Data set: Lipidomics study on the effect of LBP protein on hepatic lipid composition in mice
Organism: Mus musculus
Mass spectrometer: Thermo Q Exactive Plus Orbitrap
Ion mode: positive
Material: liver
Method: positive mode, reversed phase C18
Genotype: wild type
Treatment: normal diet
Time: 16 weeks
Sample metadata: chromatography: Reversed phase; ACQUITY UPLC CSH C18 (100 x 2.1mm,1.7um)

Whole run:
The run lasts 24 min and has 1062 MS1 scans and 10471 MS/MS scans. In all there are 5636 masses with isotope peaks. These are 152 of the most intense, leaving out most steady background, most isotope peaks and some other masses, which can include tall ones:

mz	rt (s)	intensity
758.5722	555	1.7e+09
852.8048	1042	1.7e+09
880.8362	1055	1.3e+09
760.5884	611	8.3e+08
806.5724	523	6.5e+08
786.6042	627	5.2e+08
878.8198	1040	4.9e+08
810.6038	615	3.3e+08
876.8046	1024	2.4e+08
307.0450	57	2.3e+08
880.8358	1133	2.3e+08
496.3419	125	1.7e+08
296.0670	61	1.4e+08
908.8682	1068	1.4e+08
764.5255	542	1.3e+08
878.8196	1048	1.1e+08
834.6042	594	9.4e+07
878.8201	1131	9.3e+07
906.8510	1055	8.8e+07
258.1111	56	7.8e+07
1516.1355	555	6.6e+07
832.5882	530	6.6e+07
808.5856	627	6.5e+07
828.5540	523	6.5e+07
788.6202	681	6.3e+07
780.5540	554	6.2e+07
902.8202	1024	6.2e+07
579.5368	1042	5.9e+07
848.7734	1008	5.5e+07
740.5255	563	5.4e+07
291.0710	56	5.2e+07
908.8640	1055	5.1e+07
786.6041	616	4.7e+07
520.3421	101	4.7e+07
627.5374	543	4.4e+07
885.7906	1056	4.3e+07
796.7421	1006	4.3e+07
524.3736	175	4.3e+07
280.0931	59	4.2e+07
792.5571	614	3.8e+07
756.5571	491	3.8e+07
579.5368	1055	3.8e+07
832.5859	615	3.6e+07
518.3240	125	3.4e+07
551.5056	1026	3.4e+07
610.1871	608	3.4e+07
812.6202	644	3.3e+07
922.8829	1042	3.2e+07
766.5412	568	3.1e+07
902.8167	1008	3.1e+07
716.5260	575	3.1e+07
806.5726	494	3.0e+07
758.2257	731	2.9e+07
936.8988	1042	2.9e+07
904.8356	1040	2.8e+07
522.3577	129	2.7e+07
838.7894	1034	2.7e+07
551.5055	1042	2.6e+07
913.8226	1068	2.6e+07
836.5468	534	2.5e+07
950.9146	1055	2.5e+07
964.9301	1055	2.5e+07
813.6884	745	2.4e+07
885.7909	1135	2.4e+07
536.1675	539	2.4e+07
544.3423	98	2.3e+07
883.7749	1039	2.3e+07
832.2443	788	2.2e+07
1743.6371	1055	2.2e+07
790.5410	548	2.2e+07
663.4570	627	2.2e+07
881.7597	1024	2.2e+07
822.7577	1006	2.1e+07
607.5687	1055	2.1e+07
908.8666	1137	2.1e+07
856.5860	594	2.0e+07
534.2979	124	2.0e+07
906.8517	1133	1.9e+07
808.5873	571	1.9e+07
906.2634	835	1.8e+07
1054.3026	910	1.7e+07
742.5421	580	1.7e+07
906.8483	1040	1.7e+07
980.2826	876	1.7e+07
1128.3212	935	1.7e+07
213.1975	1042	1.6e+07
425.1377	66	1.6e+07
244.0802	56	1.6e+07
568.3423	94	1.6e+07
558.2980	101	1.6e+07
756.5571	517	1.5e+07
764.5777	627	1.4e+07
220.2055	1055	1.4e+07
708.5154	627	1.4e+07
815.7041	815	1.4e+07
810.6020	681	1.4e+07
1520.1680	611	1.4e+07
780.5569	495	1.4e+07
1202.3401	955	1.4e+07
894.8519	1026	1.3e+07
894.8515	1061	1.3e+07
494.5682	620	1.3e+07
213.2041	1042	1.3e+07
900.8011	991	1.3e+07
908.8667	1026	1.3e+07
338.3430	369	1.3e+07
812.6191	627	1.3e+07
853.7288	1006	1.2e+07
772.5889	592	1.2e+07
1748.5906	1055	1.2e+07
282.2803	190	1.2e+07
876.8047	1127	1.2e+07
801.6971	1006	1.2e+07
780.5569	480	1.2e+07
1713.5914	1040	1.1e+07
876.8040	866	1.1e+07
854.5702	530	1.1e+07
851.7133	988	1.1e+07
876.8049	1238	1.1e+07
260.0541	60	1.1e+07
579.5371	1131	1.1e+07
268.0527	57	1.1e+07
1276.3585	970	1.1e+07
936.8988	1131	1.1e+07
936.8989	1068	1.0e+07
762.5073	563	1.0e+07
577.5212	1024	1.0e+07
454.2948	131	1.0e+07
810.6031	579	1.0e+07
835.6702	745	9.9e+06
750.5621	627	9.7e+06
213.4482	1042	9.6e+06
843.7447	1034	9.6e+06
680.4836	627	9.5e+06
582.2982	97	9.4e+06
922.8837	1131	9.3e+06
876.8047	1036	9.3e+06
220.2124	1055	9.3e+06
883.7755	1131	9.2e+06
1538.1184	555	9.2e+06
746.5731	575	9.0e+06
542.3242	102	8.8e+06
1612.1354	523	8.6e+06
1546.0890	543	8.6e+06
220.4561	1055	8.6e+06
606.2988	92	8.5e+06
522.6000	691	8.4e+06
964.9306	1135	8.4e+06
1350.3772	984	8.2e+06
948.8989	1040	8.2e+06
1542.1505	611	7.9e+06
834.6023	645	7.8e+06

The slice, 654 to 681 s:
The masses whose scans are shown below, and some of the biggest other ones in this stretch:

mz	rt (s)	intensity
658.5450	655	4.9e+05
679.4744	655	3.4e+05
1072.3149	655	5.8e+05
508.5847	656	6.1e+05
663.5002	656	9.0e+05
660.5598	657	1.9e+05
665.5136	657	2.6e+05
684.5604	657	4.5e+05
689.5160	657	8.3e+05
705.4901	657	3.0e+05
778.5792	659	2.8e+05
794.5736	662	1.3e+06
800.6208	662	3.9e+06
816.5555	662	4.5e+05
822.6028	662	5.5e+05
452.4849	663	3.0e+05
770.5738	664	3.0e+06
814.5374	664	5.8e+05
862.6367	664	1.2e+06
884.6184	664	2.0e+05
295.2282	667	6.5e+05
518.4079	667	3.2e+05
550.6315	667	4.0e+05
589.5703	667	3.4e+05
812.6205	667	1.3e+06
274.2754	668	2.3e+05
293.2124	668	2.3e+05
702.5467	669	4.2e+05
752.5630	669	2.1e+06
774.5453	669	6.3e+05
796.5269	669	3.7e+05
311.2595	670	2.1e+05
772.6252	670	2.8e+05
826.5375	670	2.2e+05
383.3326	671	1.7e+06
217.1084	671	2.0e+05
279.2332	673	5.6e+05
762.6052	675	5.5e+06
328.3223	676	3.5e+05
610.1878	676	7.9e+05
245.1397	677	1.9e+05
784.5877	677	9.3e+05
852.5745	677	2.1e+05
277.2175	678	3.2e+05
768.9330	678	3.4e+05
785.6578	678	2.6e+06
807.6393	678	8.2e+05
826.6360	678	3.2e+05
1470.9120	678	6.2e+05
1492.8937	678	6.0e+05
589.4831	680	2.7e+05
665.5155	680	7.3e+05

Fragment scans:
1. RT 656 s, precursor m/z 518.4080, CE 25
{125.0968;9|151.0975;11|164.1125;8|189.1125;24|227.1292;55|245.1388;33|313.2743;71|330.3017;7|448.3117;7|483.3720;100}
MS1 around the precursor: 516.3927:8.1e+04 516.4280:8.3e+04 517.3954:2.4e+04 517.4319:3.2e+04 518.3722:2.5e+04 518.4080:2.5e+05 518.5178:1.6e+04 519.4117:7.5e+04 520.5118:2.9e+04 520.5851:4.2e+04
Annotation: Best ion formula, uncertain: C28H56NO7+.
Peaks:
483.3720 C28H51O6+ (H2O + NH3 lost)
227.1292 C12H19O4+
151.0975 C6H15O4+
125.0968 C8H13O+

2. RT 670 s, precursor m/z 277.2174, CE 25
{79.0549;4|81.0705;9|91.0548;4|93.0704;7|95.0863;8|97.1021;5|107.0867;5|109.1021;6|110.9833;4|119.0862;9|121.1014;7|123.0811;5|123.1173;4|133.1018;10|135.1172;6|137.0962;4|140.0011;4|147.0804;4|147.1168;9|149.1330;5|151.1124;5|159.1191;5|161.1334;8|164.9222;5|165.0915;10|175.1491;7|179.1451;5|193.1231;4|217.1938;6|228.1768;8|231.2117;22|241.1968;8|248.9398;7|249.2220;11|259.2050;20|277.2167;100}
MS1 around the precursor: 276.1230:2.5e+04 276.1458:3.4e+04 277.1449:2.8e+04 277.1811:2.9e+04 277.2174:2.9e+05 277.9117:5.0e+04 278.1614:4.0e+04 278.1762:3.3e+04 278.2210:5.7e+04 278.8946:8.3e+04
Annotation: Precursor loses 2 H2O to 241.1968, CH2O2 to 231.2117. Fragments with one fitting formula: 161.1334 C12H17+, 133.1018 C10H13+, 123.0811 C8H11O+, 119.0862 C9H11+, 109.1021 C8H13+, 107.0867 C8H11+, 97.1021 C7H13+, 95.0863 C7H11+, 93.0704 C7H9+, 91.0548 C7H7+, 81.0705 C6H9+, 79.0549 C6H7+. Possible markers: 91.0548 (benzyl or tropylium). Formula: undetermined. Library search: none.

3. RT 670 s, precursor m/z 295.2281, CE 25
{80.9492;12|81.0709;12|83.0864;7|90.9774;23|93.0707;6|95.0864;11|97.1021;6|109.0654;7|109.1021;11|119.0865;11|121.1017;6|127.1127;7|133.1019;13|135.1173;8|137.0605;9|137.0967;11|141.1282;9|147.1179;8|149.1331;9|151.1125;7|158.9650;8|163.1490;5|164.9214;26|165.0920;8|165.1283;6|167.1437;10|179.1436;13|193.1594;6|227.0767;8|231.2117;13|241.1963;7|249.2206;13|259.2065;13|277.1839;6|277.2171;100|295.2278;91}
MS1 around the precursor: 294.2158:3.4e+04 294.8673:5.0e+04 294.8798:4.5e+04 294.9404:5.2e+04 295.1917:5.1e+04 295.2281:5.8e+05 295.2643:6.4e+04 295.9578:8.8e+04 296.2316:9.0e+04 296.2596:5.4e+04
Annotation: C18H31O3+; most likely C18H30O3 as [M+H]+. No structure assigned.

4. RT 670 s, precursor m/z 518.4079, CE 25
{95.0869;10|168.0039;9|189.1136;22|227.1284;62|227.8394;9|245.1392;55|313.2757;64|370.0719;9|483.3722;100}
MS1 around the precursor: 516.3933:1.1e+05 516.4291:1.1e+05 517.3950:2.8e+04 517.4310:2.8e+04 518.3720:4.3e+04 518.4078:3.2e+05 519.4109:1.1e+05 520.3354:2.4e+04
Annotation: Best ion formula, uncertain: C28H56NO7+.
Peaks:
483.3722 C28H51O6+ (H2O + NH3 lost)
313.2757 C19H37O3+
189.1136 C9H17O4+
95.0869 C7H11+

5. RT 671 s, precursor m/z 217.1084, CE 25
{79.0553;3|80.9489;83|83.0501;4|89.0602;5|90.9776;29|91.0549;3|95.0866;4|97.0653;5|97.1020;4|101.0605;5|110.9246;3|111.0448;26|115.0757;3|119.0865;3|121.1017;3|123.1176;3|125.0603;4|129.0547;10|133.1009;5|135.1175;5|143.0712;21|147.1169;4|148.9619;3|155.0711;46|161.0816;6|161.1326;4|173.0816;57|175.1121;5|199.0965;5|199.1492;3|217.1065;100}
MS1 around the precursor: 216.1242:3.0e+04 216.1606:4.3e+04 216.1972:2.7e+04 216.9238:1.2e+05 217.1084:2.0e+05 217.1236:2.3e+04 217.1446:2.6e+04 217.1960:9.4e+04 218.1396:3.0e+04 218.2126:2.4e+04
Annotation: Fragments with one fitting formula: 143.0712 C7H11O3+, 111.0448 C6H7O2+, 101.0605 C5H9O2+, 97.0653 C6H9O+, 95.0866 C7H11+, 89.0602 C4H9O2+. Formula: undetermined. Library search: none. The spectrum may be mixed.

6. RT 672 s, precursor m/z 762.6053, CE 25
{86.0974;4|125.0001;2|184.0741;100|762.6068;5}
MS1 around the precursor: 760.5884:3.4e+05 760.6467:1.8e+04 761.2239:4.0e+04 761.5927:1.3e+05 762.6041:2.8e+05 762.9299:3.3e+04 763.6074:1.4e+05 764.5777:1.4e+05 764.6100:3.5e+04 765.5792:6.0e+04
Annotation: [M+H]+ of PC 34:0, C42H84NO8P.
Peaks:
762.6068 C42H85NO8P+ precursor
184.0741 C5H15NO4P+
86.0974 C5H12N+

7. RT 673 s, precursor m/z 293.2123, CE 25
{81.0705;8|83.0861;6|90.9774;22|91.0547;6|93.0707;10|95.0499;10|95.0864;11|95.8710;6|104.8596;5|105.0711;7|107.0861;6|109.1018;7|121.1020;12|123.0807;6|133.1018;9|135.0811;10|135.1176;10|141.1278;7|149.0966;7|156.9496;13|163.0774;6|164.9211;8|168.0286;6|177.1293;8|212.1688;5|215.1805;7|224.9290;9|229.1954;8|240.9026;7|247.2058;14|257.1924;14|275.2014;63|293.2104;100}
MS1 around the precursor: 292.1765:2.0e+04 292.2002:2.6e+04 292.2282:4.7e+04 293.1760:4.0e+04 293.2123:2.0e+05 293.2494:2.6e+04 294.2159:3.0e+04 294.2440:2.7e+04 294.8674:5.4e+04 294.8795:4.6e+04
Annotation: Precursor loses 2 H2O to 257.1924. Fragments with one fitting formula: 135.1176 C10H15+, 133.1018 C10H13+, 121.1020 C9H13+, 109.1018 C8H13+, 107.0861 C8H11+, 105.0711 C8H9+, 95.0864 C7H11+, 95.0499 C6H7O+, 93.0707 C7H9+, 91.0547 C7H7+, 83.0861 C6H11+, 81.0705 C6H9+. Formula: undetermined. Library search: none.

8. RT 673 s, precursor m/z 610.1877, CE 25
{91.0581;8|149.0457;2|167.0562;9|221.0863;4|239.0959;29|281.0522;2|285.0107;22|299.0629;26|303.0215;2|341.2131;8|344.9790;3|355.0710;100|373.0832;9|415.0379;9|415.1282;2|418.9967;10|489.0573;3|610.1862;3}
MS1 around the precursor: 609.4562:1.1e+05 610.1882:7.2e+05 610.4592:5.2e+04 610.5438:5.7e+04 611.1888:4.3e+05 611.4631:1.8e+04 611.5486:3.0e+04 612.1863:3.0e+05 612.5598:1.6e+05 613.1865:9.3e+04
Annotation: Reads as siloxane background ion.

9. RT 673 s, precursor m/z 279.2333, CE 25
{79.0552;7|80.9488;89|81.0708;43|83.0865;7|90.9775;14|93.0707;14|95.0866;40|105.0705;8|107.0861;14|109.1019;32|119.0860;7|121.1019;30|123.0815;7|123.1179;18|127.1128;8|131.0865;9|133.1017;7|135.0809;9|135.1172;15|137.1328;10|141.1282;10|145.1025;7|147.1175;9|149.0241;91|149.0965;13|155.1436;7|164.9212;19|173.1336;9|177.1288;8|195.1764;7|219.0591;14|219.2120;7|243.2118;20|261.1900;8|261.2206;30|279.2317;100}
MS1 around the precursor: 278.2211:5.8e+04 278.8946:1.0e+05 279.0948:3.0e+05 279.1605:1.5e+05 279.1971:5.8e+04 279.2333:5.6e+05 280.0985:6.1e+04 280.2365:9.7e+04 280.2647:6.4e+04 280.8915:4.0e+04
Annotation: The ion is C18H31O2+. The spectrum may be mixed.

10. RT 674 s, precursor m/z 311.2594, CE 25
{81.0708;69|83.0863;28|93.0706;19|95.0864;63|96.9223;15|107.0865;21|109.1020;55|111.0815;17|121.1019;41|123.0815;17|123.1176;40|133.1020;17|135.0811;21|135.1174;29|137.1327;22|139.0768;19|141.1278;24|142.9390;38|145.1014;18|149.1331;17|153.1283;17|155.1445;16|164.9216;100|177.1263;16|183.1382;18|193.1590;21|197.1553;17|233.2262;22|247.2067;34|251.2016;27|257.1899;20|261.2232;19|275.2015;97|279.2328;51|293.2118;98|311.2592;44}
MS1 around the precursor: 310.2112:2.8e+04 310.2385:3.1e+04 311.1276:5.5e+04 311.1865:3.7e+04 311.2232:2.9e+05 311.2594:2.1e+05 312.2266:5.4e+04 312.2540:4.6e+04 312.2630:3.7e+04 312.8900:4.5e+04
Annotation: The ion is C19H35O3+. This scan alone may not settle the call. The spectrum may be mixed.
Peaks:
311.2592 C19H35O3+ precursor
261.2232 C18H29O+
197.1553 C12H21O2+
155.1445 C10H19O+
153.1283 C10H17O+
149.1331 C11H17+
145.1014 C11H13+
141.1278 C9H17O+
139.0768 C8H11O2+
137.1327 C10H17+
135.1174 C10H15+
135.0811 C9H11O+
133.1020 C10H13+
123.1176 C9H15+
123.0815 C8H11O+
121.1019 C9H13+
111.0815 C7H11O+
109.1020 C8H13+
107.0865 C8H11+
95.0864 C7H11+
93.0706 C7H9+
83.0863 C6H11+
81.0708 C6H9+

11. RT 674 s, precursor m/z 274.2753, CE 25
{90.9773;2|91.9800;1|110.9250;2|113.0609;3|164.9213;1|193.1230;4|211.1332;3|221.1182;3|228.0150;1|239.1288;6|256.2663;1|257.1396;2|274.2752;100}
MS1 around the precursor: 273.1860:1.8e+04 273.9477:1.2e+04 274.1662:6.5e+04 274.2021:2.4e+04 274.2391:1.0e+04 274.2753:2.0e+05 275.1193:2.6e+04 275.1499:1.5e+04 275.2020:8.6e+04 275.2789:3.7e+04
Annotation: Best ion formula, uncertain: C16H36NO2+.

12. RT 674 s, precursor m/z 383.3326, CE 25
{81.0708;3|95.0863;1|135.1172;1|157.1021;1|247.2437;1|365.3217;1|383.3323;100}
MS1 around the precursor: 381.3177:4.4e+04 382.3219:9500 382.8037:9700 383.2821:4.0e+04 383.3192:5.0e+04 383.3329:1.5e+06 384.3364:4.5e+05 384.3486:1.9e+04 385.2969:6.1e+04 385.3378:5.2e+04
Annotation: C27H43O+; most likely C27H42O as [M+H]+. No structure assigned. Class: Steroids and steroid derivatives.
Ranked candidates:
0.51 3,5-cholestadien-7-one, CC(C)CCCC(C)C1CCC2C3C(=O)C=C4C=CCCC4(C)C3CCC12C as [M+H]+
0.13 CC(C)CCCC(C)C1CCC2C3=CC=C4CC(=O)CCC4(C)C3CCC21C as [M+H]+
0.04 7-Oxocholesterol, CC(C)CCCC(C)C1CCC2C3C(=O)C=C4CC(O)CCC4(C)C3CCC12C as [M+H-H2O]+
0.04 CC(C)CCCC(C)C1CCC2C3C(C=O)=C4C=CCCC4(C)C3CCC12C as [M+H]+
0.28 other
Peaks:
383.3323 C27H43O+ precursor
247.2437 C18H31+
157.1021 C12H13+
135.1172 C10H15+
95.0863 C7H11+
81.0708 C6H9+

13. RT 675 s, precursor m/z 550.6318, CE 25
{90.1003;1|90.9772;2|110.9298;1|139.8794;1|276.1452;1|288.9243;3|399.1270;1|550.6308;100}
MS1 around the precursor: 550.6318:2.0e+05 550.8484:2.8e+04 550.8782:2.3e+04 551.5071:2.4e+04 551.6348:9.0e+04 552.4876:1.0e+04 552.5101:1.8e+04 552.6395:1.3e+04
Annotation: Reads as inorganic or metal-containing ion.

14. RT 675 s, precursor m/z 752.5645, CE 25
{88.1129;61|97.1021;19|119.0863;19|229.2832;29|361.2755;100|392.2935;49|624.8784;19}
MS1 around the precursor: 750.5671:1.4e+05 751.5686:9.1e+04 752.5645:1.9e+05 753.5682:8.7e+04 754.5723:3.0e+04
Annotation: Best ion formula, uncertain: C43H79NO7P+.

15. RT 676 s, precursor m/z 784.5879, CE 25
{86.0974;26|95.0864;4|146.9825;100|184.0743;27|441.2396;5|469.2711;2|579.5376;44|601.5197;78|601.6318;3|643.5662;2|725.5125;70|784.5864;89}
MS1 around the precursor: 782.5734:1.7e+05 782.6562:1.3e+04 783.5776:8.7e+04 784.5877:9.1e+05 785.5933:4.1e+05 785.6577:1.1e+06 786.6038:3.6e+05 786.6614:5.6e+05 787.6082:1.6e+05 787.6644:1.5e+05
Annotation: Elutes with scan 6, and the two masses fit one molecule, C42H84NO8P, as [M+H]+ there and [M+Na]+ here. So this ion is probably C42H84NNaO8P+.
Peaks:
784.5864 C42H84NNaO8P+ precursor
601.5197 C37H70NaO4+
146.9825 C2H5NaO4P+
86.0974 C5H12N+

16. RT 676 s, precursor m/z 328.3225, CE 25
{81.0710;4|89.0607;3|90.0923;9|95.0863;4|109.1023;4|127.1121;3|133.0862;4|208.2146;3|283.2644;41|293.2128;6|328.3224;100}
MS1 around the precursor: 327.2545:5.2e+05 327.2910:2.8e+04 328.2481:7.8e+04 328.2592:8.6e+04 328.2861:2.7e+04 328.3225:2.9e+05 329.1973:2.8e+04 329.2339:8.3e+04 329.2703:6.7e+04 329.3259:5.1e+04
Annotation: The ion is C20H42NO2+.

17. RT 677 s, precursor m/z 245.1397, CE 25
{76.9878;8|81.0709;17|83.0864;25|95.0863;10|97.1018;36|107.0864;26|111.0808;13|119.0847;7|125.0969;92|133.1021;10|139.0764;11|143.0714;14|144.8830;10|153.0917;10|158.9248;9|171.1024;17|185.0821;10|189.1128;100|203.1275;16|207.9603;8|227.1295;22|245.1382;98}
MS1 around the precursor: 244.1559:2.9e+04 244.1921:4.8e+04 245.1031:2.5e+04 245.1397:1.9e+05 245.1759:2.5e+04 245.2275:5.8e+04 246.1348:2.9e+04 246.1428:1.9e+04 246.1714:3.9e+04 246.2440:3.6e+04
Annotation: Precursor loses H2O to 227.1295, C6H10O5 to 83.0864. Fragments with one fitting formula: 143.0714 C7H11O3+, 125.0969 C8H13O+, 107.0864 C8H11+, 97.1018 C7H13+, 95.0863 C7H11+, 83.0864 C6H11+, 81.0709 C6H9+. Formula: undetermined. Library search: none.

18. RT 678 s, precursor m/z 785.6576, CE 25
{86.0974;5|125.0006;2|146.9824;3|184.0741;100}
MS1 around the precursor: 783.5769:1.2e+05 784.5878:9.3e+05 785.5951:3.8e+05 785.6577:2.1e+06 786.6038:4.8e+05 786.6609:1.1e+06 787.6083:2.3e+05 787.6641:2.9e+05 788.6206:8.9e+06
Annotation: [M+H]+ of SM 40:2;O2, C45H89N2O6P.
Peaks:
184.0741 C5H15NO4P+
86.0974 C5H12N+

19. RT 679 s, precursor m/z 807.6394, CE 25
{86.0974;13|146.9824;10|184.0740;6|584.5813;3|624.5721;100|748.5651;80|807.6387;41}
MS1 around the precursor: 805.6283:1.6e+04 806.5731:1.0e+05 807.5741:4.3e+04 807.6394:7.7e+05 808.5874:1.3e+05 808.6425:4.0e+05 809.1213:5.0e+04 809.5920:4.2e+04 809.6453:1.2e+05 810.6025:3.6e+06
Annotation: Elutes with scan 18, and together they fit one molecule, C45H89N2O6P, as [M+H]+ there and [M+Na]+ here. Tentatively the lipid SM 40:2;O2 (C45H89N2O6P, [M+Na]+).
Peaks:
807.6387 C45H89N2NaO6P+ precursor
624.5721 C40H75NNaO2+
146.9824 C2H5NaO4P+
86.0974 C5H12N+

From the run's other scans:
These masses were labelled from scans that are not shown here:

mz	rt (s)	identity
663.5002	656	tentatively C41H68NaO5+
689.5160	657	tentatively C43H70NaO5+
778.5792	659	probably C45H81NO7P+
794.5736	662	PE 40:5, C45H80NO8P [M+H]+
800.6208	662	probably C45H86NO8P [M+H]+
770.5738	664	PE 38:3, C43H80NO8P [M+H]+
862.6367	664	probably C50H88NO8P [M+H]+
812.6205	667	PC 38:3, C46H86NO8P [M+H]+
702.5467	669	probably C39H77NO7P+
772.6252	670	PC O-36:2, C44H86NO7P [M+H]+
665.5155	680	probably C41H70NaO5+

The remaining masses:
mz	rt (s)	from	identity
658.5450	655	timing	probably [M+NH4]+ of the molecule that gives 663.5002 (tentatively C41H68O5)
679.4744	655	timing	probably [M+K]+ of the molecule that gives 663.5002 (tentatively C41H68O5)
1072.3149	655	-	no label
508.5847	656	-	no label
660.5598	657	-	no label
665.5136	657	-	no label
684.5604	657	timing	probably [M+NH4]+ of the molecule that gives 689.5160 (tentatively C43H70O5)
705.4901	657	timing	probably [M+K]+ of the molecule that gives 689.5160 (tentatively C43H70O5)
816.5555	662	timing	probably [M+Na]+ of the molecule that gives 794.5736 (PE 40:5)
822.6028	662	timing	probably [M+Na]+ of the molecule that gives 800.6208 (C45H86NO8P)
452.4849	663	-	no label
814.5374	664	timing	probably [M+2Na-H]+ of the molecule that gives 770.5738 (PE 38:3)
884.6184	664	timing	probably [M+Na]+ of the molecule that gives 862.6367 (C50H88NO8P)
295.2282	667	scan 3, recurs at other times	probably C18H30O3 [M+H]+ (perhaps background, or a peak's tail)
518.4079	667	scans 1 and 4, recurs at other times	tentatively C28H56NO7+ (perhaps background, or a peak's tail)
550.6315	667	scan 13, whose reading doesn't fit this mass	no label
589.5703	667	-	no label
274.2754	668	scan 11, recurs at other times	tentatively C16H36NO2+ (perhaps background, or a peak's tail)
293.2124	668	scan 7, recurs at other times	no label (perhaps background, or a peak's tail)
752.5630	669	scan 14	tentatively C43H79NO7P+, which with 774.5453 and 796.5269 fits [M+H]+ of C43H78NO7P
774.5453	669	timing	probably [M+Na]+ of the molecule that gives 752.5630 (tentatively C43H78NO7P)
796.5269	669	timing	probably [M+2Na-H]+ of the molecule that gives 752.5630 (tentatively C43H78NO7P)
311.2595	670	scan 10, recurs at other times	probably C19H35O3+ (the spectrum may be mixed) (perhaps background, or a peak's tail)
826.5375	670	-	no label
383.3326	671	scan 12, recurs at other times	probably C27H42O [M+H]+ (perhaps background, or a peak's tail)
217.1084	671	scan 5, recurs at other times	no label (perhaps background, or a peak's tail)
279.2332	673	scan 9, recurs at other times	probably C18H31O2+ (the spectrum may be mixed) (perhaps background, or a peak's tail)
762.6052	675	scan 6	PC 34:0, C42H84NO8P [M+H]+
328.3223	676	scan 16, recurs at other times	probably C20H42NO2+ (perhaps background, or a peak's tail)
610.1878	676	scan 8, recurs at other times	probably a siloxane background ion (perhaps background, or a peak's tail)
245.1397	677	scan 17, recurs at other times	no label (perhaps background, or a peak's tail)
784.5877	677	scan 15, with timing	probably [M+Na]+ of the molecule that gives 762.6052 (PC 34:0)
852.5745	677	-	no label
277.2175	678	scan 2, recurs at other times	no label (perhaps background, or a peak's tail)
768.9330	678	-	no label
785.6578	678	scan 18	SM 40:2;O2, C45H89N2O6P [M+H]+
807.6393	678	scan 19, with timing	probably [M+Na]+ of the molecule that gives 785.6578 (SM 40:2;O2)
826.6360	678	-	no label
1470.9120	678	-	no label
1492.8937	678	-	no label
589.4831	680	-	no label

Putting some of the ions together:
- At 656 s, 3 masses probably come from one molecule, C41H68O5: 663.5002 [M+Na]+, 658.5450 [M+NH4]+ and 679.4744 [M+K]+.
- At 657 s, 3 masses probably come from one molecule, C43H70O5: 689.5160 [M+Na]+, 684.5604 [M+NH4]+ and 705.4901 [M+K]+.
- At 662 s, 2 masses probably come from one molecule, PE 40:5 (C45H80NO8P): 794.5736 [M+H]+ and 816.5555 [M+Na]+.
- At 662 s, 2 masses probably come from one molecule, C45H86NO8P: 800.6208 [M+H]+ and 822.6028 [M+Na]+.
- At 664 s, 2 masses probably come from one molecule, PE 38:3 (C43H80NO8P): 770.5738 [M+H]+ and 814.5374 [M+2Na-H]+.
- At 664 s, 2 masses probably come from one molecule, C50H88NO8P: 862.6367 [M+H]+ and 884.6184 [M+Na]+.
- At 669 s, 3 masses probably come from one molecule, C43H78NO7P: 752.5630 [M+H]+, 774.5453 [M+Na]+ and 796.5269 [M+2Na-H]+.
- At 675 s, 2 masses probably come from one molecule, PC 34:0 (C42H84NO8P): 762.6052 [M+H]+ and 784.5877 [M+Na]+.
- At 678 s, 2 masses probably come from one molecule, SM 40:2;O2 (C45H89N2O6P): 785.6578 [M+H]+ and 807.6393 [M+Na]+.